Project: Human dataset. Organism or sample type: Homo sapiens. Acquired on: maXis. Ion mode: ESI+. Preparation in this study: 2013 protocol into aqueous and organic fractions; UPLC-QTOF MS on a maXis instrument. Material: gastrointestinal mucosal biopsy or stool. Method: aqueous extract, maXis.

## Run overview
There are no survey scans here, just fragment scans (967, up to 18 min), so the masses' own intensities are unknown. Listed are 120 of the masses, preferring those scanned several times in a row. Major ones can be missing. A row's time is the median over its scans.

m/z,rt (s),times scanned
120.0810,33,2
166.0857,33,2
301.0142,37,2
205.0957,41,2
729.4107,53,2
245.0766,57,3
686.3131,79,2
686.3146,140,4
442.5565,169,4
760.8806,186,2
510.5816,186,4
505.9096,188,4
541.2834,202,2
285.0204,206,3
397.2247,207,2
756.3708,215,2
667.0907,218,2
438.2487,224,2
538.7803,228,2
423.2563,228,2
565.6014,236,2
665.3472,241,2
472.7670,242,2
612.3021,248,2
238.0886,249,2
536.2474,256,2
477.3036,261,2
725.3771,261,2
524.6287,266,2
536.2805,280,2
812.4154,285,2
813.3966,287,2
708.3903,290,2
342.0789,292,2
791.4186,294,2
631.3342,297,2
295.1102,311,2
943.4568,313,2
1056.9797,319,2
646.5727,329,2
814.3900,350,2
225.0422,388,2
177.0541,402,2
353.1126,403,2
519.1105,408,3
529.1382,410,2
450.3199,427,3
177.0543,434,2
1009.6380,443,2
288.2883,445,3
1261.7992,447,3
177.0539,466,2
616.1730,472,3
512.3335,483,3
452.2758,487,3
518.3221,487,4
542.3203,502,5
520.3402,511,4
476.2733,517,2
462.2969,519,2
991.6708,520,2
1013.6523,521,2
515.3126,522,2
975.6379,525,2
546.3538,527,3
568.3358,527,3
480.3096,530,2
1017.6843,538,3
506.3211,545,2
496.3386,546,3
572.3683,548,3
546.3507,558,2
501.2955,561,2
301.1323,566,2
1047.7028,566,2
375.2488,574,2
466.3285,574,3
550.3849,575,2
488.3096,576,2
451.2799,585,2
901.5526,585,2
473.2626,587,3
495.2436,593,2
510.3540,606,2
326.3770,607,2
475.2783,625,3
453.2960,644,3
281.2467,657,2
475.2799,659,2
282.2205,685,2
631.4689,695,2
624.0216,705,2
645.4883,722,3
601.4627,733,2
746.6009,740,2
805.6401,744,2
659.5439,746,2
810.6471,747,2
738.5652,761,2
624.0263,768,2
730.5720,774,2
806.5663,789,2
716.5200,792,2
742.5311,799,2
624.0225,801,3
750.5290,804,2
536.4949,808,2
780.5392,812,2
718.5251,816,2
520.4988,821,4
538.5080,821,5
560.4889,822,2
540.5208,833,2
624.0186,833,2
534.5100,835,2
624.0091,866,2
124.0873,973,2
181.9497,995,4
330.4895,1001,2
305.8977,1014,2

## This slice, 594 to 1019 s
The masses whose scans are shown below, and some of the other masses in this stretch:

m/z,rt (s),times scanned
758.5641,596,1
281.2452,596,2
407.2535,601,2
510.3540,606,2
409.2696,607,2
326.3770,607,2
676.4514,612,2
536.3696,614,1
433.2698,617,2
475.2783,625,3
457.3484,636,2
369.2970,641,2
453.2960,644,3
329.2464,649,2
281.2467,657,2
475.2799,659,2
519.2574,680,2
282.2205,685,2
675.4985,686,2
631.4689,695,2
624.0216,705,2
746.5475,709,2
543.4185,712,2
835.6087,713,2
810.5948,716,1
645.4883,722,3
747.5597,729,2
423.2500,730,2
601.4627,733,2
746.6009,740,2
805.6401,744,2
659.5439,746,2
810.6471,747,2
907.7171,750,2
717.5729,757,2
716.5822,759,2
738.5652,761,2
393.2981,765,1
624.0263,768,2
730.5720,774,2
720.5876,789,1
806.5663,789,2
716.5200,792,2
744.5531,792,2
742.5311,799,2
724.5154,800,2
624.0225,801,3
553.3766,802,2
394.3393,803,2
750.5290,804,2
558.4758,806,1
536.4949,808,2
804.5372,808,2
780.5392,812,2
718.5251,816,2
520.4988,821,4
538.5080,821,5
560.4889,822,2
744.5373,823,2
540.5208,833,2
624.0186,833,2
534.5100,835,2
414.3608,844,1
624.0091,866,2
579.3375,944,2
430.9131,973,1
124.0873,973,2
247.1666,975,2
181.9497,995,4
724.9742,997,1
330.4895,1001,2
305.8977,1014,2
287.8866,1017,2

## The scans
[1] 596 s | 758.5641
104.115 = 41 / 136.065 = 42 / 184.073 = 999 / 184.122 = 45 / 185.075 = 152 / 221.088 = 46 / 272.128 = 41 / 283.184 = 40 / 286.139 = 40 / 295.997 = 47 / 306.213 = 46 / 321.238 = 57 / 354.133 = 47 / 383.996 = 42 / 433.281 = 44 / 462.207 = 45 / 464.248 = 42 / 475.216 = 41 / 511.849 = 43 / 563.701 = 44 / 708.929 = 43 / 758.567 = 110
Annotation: phosphatidylcholine; PC 34:2; C42H80NO8P; [M+H]+.
Peak formulas, by exact mass: 758.567 = C42H81NO8P+ precursor; 321.238 = C20H33O3+; 286.139 = C10H25NO6P+; 272.128 = C16H18NO3+; 184.073 = C5H15NO4P+

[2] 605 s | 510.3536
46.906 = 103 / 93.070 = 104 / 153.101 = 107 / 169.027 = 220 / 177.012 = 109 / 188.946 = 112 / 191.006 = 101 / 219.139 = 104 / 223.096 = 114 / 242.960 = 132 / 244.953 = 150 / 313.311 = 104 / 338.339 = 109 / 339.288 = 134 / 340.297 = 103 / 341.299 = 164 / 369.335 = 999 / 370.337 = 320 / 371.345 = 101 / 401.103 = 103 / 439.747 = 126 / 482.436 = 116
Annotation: lysophosphatidylethanolamine; LPE 20:0; C25H52NO7P; [M+H]+.
Peak formulas, by exact mass: 369.335 = C23H45O3+; 340.297 = C24H38N+; 339.288 = C21H39O3+; 338.339 = C22H44NO+; 313.311 = C20H41O2+; 223.096 = C12H15O4+; 219.139 = C14H19O2+; 93.070 = C7H9+

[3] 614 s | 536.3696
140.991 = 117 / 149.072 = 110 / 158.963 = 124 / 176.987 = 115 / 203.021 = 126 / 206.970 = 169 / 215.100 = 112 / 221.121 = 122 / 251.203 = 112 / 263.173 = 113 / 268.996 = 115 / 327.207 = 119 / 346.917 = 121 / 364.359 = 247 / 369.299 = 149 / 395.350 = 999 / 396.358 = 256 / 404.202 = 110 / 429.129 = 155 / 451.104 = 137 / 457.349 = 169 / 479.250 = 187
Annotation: Level 3: LPE 22:1 | C27H54NO7P | [M+H]+. The chain is known only by its carbons and double bonds.
Peak formulas, by exact mass: 395.350 = C25H47O3+; 369.299 = C22H41O4+; 364.359 = C24H46NO+

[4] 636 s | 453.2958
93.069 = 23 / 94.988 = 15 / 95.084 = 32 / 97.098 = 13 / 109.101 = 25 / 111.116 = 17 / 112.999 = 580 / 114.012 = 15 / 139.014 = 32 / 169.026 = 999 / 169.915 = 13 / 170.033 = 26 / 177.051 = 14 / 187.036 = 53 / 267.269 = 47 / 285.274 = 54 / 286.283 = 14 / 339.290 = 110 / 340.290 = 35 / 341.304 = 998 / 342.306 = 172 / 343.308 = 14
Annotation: C22H46O7P+; most likely C22H45O7P as [M+H]+. No structure assigned. Confidence 0.98. Class: Glycerophospholipids.
Peak formulas, by exact mass: 341.304 = C21H41O3+; 339.290 = C21H39O3+; 267.269 = C18H35O+; 187.036 = C4H12O6P+; 169.026 = C4H10O5P+; 112.999 = CH6O4P+
Structure candidates for C22H45O7P [M+H]+, most likely first: CCCCCCCCCCCCCCCCCC(=O)OCC(O)COP(=O)(O)OC (53%); CCCCCCCCCCCCCCCCCC(=O)OC(CO)COP(=O)(O)OC (in silico) (3%); something else (44%)

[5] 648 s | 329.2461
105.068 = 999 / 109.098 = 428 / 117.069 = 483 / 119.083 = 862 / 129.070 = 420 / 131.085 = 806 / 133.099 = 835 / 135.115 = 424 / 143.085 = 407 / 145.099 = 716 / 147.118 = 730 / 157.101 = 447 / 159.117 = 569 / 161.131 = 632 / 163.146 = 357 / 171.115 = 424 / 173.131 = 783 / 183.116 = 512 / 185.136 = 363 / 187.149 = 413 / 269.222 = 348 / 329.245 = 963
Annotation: Ion formula C22H33O2+; adduct and structure open. Confidence 1.00. Class: Fatty Acyls.
Peak formulas, by exact mass: 329.245 = C22H33O2+ precursor; 187.149 = C14H19+; 183.116 = C14H15+; 173.131 = C13H17+; 171.115 = C13H15+; 163.146 = C12H19+; 161.131 = C12H17+; 159.117 = C12H15+; 157.101 = C12H13+; 147.118 = C11H15+; 145.099 = C11H13+; 143.085 = C11H11+; 133.099 = C10H13+; 131.085 = C10H11+; 129.070 = C10H9+; 117.069 = C9H9+; 105.068 = C8H9+

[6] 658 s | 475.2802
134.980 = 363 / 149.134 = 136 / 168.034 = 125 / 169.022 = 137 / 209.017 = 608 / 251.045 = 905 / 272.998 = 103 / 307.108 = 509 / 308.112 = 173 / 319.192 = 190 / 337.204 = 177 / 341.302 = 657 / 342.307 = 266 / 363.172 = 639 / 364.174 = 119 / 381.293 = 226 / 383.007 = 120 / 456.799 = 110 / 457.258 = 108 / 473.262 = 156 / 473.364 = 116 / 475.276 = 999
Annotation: Tentative composition C22H45NaO7P+. A better scan would help confirm this.

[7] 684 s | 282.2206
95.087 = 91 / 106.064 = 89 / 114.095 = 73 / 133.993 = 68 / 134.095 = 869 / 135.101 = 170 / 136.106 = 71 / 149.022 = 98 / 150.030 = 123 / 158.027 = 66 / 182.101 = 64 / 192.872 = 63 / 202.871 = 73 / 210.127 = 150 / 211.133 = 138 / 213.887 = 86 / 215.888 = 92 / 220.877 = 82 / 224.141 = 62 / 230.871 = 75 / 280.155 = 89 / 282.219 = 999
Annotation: Tentative composition C20H28N+. Confidence 0.70.
Peak formulas, by exact mass: 282.219 = C20H28N+ precursor; 224.141 = C16H18N+; 210.127 = C15H16N+; 134.095 = C9H12N+; 106.064 = C7H8N+
Structure candidates for C20H27N [M+H]+, most likely first: DBDPA, CC(C)(C)c1ccc(Nc2ccc(C(C)(C)C)cc2)cc1 (37%); N-phenyl-4-(2,4,4-trimethylpentan-2-yl)aniline, CC(C)(C)CC(C)(C)c1ccc(Nc2ccccc2)cc1 (19%); something else (44%)

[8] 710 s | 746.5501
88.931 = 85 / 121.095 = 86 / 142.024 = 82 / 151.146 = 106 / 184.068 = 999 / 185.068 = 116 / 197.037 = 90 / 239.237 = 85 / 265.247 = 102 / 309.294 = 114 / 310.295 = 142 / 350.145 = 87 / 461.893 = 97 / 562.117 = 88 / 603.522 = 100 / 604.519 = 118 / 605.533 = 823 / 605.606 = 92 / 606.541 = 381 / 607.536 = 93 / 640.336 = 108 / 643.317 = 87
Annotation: Tentative composition C44H77NO6P+. A better scan would help confirm this. Some main peaks are unassigned, so the spectrum may be mixed.

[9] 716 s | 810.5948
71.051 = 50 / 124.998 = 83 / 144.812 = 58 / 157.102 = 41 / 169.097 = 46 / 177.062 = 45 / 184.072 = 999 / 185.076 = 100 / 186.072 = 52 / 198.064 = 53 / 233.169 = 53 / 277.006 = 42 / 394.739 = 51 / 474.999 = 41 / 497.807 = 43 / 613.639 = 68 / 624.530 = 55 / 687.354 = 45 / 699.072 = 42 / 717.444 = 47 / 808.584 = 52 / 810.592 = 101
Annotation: [M+H]+ of PC 38:4, C46H84NO8P (rule-based lipid annotation).
Peak formulas, by exact mass: 810.592 = C46H85NO8P+ precursor; 184.072 = C5H15NO4P+; 169.097 = C6H18O3P+; 157.102 = C12H13+; 124.998 = C2H6O4P+

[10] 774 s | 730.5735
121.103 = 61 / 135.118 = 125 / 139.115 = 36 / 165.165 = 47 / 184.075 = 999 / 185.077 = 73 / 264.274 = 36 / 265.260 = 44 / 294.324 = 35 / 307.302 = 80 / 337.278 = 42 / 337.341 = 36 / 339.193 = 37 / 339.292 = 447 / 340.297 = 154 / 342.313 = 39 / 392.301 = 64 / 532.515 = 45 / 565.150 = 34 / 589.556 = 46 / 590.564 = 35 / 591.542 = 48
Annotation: Tentative composition C41H81NO7P+.
Peak formulas, by exact mass: 591.542 = C35H76O4P+; 589.556 = C39H73O3+; 184.075 = C12H10NO+; 135.118 = C10H15+

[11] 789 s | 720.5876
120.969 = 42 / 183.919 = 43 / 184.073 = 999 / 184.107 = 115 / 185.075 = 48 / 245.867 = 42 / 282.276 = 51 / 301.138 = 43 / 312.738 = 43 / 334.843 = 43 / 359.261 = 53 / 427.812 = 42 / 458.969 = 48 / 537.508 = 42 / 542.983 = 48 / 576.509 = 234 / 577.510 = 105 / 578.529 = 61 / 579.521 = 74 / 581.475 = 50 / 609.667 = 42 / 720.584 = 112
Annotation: ether phosphatidylcholine; PC O-32:0; C40H82NO7P; [M+H]+. Only the total of carbons and double bonds is known.
Peak formulas, by exact mass: 720.584 = C40H83NO7P+ precursor; 578.529 = C33H73NO4P+; 576.509 = C33H71NO4P+; 301.138 = C11H26O7P+; 282.276 = C18H36NO+; 184.073 = C5H15NO4P+; 120.969 = C2H2O4P+

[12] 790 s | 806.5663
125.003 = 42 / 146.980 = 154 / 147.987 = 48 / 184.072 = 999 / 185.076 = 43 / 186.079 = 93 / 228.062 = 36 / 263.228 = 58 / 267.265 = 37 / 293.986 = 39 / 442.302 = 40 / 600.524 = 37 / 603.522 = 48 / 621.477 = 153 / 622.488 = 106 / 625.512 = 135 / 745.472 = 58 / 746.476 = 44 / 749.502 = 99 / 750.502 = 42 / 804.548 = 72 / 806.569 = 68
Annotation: C46H81NO8P+; most likely C46H80NO8P as [M+H]+. No structure assigned. Confidence 0.92. Class: Glycerophospholipids.
Peak formulas, by exact mass: 806.569 = C46H81NO8P+ precursor; 622.488 = C37H69NO4P+; 184.072 = C5H15NO4P+

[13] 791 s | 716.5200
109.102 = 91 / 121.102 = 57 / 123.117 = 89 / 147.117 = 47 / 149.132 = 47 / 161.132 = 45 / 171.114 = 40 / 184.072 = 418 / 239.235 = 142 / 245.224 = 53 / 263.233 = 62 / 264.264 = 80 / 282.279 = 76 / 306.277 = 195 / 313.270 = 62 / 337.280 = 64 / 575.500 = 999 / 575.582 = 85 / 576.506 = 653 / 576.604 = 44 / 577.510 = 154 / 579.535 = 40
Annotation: Ion formula C39H75NO8P+; adduct and structure open. Confidence 1.00. Class: Glycerophospholipids.
Peak formulas, by exact mass: 579.535 = C37H71O4+; 576.506 = C33H71NO4P+; 575.500 = C37H67O4+; 313.270 = C19H37O3+; 306.277 = C20H36NO+; 282.279 = C18H36NO+; 245.224 = C18H29+; 239.235 = C16H31O+; 184.072 = C5H15NO4P+; 161.132 = C12H17+; 149.132 = C11H17+; 147.117 = C11H15+; 123.117 = C9H15+; 109.102 = C8H13+

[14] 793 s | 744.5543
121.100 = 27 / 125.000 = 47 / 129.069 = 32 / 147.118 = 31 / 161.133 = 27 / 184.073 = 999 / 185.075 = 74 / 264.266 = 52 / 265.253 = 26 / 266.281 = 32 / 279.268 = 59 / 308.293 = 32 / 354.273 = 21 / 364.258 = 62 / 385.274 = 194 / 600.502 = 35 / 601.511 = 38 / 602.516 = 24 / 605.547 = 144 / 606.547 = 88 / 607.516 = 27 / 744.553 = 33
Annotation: Tentative composition C41H79NO8P+. Confidence 0.88. Class: Glycerophospholipids.
Peak formulas, by exact mass: 744.553 = C41H79NO8P+ precursor; 605.547 = C39H73O4+; 385.274 = C25H37O3+; 364.258 = C18H39NO4P+; 279.268 = C19H35O+; 264.266 = C18H34N+; 184.073 = C5H15NO4P+; 125.000 = C2H6O4P+

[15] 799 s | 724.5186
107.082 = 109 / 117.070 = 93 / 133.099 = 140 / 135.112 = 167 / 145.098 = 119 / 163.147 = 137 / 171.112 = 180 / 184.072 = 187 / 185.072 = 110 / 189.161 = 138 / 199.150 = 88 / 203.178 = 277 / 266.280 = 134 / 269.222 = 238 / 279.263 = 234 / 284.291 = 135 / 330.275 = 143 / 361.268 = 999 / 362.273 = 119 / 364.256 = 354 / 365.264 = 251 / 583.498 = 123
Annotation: Tentative composition C41H75NO7P+. A better scan would help confirm this.

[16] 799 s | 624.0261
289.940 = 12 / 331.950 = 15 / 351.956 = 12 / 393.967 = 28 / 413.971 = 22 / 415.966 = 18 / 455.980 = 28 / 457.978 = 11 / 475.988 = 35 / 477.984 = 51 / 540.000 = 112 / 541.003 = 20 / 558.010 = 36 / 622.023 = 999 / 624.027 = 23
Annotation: Reads as inorganic or metal-containing ion. A better scan would help confirm this. Confidence 0.66.

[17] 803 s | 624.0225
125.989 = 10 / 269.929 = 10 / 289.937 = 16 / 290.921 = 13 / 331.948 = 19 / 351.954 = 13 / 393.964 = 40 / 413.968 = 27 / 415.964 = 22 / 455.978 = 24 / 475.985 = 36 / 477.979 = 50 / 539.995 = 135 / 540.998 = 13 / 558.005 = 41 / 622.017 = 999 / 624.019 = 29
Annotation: Reads as inorganic or metal-containing ion. A better scan would help confirm this. Confidence 0.74.

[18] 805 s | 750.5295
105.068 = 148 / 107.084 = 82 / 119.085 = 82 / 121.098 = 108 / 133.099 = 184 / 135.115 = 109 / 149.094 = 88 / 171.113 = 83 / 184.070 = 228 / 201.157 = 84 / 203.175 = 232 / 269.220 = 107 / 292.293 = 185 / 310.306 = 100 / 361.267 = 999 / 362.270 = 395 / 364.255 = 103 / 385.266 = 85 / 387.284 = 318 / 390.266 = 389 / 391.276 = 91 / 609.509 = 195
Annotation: Precursor loses C2H8NO4P to 609.509. By mass alone: 119.085 C9H11+. No formula scored well. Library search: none.

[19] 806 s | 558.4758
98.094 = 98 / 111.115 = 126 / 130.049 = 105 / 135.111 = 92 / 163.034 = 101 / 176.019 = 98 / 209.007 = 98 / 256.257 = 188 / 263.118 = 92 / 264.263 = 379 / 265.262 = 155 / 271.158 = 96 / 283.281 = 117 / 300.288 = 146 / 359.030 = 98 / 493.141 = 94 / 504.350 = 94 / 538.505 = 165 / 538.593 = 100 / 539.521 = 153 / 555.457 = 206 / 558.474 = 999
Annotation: By mass alone: 135.111 C5H15N2O2+, 111.115 C8H15+. No formula scored well. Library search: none.

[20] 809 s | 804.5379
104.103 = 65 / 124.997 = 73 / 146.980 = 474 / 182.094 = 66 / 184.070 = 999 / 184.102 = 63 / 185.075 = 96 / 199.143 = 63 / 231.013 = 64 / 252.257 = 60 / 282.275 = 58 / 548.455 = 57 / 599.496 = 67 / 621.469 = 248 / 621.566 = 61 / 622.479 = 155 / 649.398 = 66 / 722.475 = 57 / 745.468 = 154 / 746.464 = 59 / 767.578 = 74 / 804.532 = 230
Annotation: Tentative composition C42H79NO11P+. Confidence 0.79. Class: Glycerophospholipids.
Peak formulas, by exact mass: 804.532 = C42H79NO11P+ precursor; 746.464 = C38H69NO11P+; 745.468 = C39H70O11P+; 621.469 = C37H65O7+; 231.013 = C8H7O8+; 182.094 = C6H17NO3P+

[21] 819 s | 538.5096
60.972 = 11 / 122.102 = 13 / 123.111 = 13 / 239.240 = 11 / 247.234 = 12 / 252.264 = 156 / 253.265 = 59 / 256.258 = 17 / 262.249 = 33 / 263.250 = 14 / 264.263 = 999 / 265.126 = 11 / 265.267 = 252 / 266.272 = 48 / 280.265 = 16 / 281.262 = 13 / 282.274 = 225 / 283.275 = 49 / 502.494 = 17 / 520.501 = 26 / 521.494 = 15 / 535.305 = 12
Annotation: Tentative composition C34H66NO3+. The selected precursor is its M+2 isotope peak.

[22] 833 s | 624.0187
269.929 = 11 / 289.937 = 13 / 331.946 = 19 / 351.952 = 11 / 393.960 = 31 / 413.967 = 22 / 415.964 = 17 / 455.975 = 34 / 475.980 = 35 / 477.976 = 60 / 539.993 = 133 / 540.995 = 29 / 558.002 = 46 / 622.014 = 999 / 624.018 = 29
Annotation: Reads as inorganic or metal-containing ion. Confidence 0.80.

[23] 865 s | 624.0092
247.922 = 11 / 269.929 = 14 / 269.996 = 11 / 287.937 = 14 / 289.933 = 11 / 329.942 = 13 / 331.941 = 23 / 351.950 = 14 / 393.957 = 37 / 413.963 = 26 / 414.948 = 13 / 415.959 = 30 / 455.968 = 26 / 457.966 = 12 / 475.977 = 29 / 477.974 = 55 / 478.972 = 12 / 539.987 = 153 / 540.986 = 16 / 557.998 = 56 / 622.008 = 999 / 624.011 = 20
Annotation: Reads as inorganic or metal-containing ion. Confidence 0.80.

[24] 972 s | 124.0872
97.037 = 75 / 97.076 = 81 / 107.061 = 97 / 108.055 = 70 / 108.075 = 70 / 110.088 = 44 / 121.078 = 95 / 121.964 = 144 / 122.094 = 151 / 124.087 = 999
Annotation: Tentative composition C6H10N3+.

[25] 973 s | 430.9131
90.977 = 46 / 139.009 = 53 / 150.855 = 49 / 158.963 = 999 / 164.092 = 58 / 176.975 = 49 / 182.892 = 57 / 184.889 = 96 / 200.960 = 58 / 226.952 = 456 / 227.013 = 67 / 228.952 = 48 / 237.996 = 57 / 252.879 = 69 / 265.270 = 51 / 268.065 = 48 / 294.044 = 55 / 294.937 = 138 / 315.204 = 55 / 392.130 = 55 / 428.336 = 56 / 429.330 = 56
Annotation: Reads as salt cluster ion. A better scan would help confirm this. Confidence 0.78.

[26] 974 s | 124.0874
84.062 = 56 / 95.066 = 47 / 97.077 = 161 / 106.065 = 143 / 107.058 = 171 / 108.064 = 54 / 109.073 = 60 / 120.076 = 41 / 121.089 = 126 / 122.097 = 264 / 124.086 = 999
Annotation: Ion formula C6H10N3+; adduct and structure open. A better scan would help confirm this.

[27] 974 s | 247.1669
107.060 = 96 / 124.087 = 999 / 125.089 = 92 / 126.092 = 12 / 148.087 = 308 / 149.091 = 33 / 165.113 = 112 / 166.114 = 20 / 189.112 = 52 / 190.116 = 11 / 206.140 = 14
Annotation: Tentative composition C12H19N6+. Confidence 0.74.
Peak formulas, by exact mass: 189.112 = C10H13N4+; 165.113 = C8H13N4+; 148.087 = C8H10N3+; 124.087 = C6H10N3+; 107.060 = C6H7N2+

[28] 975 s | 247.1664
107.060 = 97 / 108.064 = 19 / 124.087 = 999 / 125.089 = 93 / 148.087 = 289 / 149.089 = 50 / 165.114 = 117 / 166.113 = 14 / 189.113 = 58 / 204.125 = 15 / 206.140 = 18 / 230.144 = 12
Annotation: Tentative composition C12H19N6+. Confidence 0.74.
Peak formulas, by exact mass: 189.113 = C10H13N4+; 165.114 = C8H13N4+; 148.087 = C8H10N3+; 124.087 = C6H10N3+; 107.060 = C6H7N2+

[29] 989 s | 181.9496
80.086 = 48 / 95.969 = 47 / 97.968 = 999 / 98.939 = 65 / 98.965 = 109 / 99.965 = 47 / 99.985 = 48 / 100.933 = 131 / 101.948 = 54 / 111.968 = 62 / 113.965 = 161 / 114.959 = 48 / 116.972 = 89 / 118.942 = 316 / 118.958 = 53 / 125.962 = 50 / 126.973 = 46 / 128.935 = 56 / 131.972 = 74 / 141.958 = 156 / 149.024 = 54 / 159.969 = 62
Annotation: Reads as inorganic or metal-containing ion. Confidence 0.80.

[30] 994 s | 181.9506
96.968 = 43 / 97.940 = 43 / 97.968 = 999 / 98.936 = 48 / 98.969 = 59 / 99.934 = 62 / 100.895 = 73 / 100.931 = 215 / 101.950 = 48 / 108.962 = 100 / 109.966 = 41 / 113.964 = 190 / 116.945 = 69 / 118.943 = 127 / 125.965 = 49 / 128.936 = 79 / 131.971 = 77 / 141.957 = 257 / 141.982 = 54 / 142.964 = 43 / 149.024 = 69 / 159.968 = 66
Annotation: Reads as inorganic or metal-containing ion. Confidence 0.80.

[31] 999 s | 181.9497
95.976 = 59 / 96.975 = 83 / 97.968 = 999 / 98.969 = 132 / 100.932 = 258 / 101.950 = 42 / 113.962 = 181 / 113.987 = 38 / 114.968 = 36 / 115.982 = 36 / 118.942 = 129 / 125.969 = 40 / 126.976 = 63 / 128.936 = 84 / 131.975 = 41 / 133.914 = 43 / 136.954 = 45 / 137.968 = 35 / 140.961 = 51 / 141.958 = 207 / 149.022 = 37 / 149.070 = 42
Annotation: Reads as inorganic or metal-containing ion. Confidence 0.80.

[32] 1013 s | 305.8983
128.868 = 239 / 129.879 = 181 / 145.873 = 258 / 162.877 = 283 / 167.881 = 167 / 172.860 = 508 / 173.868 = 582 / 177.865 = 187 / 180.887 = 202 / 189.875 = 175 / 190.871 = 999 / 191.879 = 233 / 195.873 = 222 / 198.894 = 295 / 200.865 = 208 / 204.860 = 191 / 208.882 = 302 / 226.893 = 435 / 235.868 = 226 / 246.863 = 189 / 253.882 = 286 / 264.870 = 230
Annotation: Reads as inorganic or metal-containing ion. Confidence 0.80.

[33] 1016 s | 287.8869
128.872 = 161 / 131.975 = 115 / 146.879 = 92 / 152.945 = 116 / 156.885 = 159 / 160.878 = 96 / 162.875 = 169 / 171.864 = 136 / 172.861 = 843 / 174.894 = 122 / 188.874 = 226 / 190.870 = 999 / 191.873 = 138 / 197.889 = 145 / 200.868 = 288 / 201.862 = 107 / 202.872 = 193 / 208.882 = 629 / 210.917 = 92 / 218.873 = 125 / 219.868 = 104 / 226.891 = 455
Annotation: Reads as inorganic or metal-containing ion. A better scan would help confirm this. Confidence 0.74.

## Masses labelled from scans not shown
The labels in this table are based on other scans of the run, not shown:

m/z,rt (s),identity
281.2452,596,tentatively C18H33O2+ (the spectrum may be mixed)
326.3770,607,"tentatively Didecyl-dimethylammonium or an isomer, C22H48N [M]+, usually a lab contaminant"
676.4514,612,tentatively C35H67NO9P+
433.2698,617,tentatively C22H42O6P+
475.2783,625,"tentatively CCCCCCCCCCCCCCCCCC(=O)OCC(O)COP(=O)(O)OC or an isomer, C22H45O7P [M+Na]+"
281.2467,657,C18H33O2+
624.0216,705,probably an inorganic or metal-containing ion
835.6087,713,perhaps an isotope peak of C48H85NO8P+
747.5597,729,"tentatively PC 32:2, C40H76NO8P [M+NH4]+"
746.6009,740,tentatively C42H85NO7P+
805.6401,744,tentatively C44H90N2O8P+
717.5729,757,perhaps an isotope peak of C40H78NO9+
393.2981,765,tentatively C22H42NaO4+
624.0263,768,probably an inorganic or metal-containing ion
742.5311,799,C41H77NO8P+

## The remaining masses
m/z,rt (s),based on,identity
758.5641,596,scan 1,"PC 34:2, C42H80NO8P [M+H]+"
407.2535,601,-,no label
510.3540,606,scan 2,"LPE 20:0, C25H52NO7P [M+H]+"
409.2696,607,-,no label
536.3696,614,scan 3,"LPE 22:1, C27H54NO7P [M+H]+"
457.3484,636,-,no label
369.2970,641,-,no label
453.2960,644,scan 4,probably C22H45O7P [M+H]+
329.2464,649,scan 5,C22H33O2+
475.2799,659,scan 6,tentatively C22H45NaO7P+
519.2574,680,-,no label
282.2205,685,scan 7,tentatively C20H28N+
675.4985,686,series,"probably an ethoxylated polymer, in a series 44.026 Da apart in neutral mass"
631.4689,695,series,"probably an ethoxylated polymer, in a series 44.026 Da apart in neutral mass"
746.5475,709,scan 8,tentatively C44H77NO6P+ (the spectrum may be mixed)
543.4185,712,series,"probably an ethoxylated polymer, in a series 44.026 Da apart in neutral mass"
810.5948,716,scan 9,"PC 38:4, C46H84NO8P [M+H]+"
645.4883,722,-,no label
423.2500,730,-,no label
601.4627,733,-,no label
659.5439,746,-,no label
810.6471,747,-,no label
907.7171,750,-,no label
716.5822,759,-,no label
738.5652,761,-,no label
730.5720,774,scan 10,tentatively C41H81NO7P+
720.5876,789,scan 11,"PC O-32:0, C40H82NO7P [M+H]+"
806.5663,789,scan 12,probably C46H80NO8P [M+H]+
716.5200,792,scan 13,C39H75NO8P+
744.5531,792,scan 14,tentatively C41H79NO8P+
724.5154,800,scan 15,tentatively C41H75NO7P+
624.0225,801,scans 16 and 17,probably an inorganic or metal-containing ion
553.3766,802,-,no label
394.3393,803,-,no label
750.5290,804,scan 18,no label
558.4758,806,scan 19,no label
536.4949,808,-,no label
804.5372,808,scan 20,tentatively C42H79NO11P+
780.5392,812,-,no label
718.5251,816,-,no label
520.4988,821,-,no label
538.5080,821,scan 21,perhaps an isotope peak of C34H66NO3+
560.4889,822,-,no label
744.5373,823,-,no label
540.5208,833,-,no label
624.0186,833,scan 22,probably an inorganic or metal-containing ion
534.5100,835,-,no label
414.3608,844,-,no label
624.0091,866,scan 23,probably an inorganic or metal-containing ion
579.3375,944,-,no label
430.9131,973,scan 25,probably a salt cluster ion
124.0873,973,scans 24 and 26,tentatively C6H10N3+
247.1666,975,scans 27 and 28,tentatively C12H19N6+
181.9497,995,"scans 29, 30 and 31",probably an inorganic or metal-containing ion
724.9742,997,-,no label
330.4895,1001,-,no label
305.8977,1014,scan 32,probably an inorganic or metal-containing ion
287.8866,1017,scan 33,probably an inorganic or metal-containing ion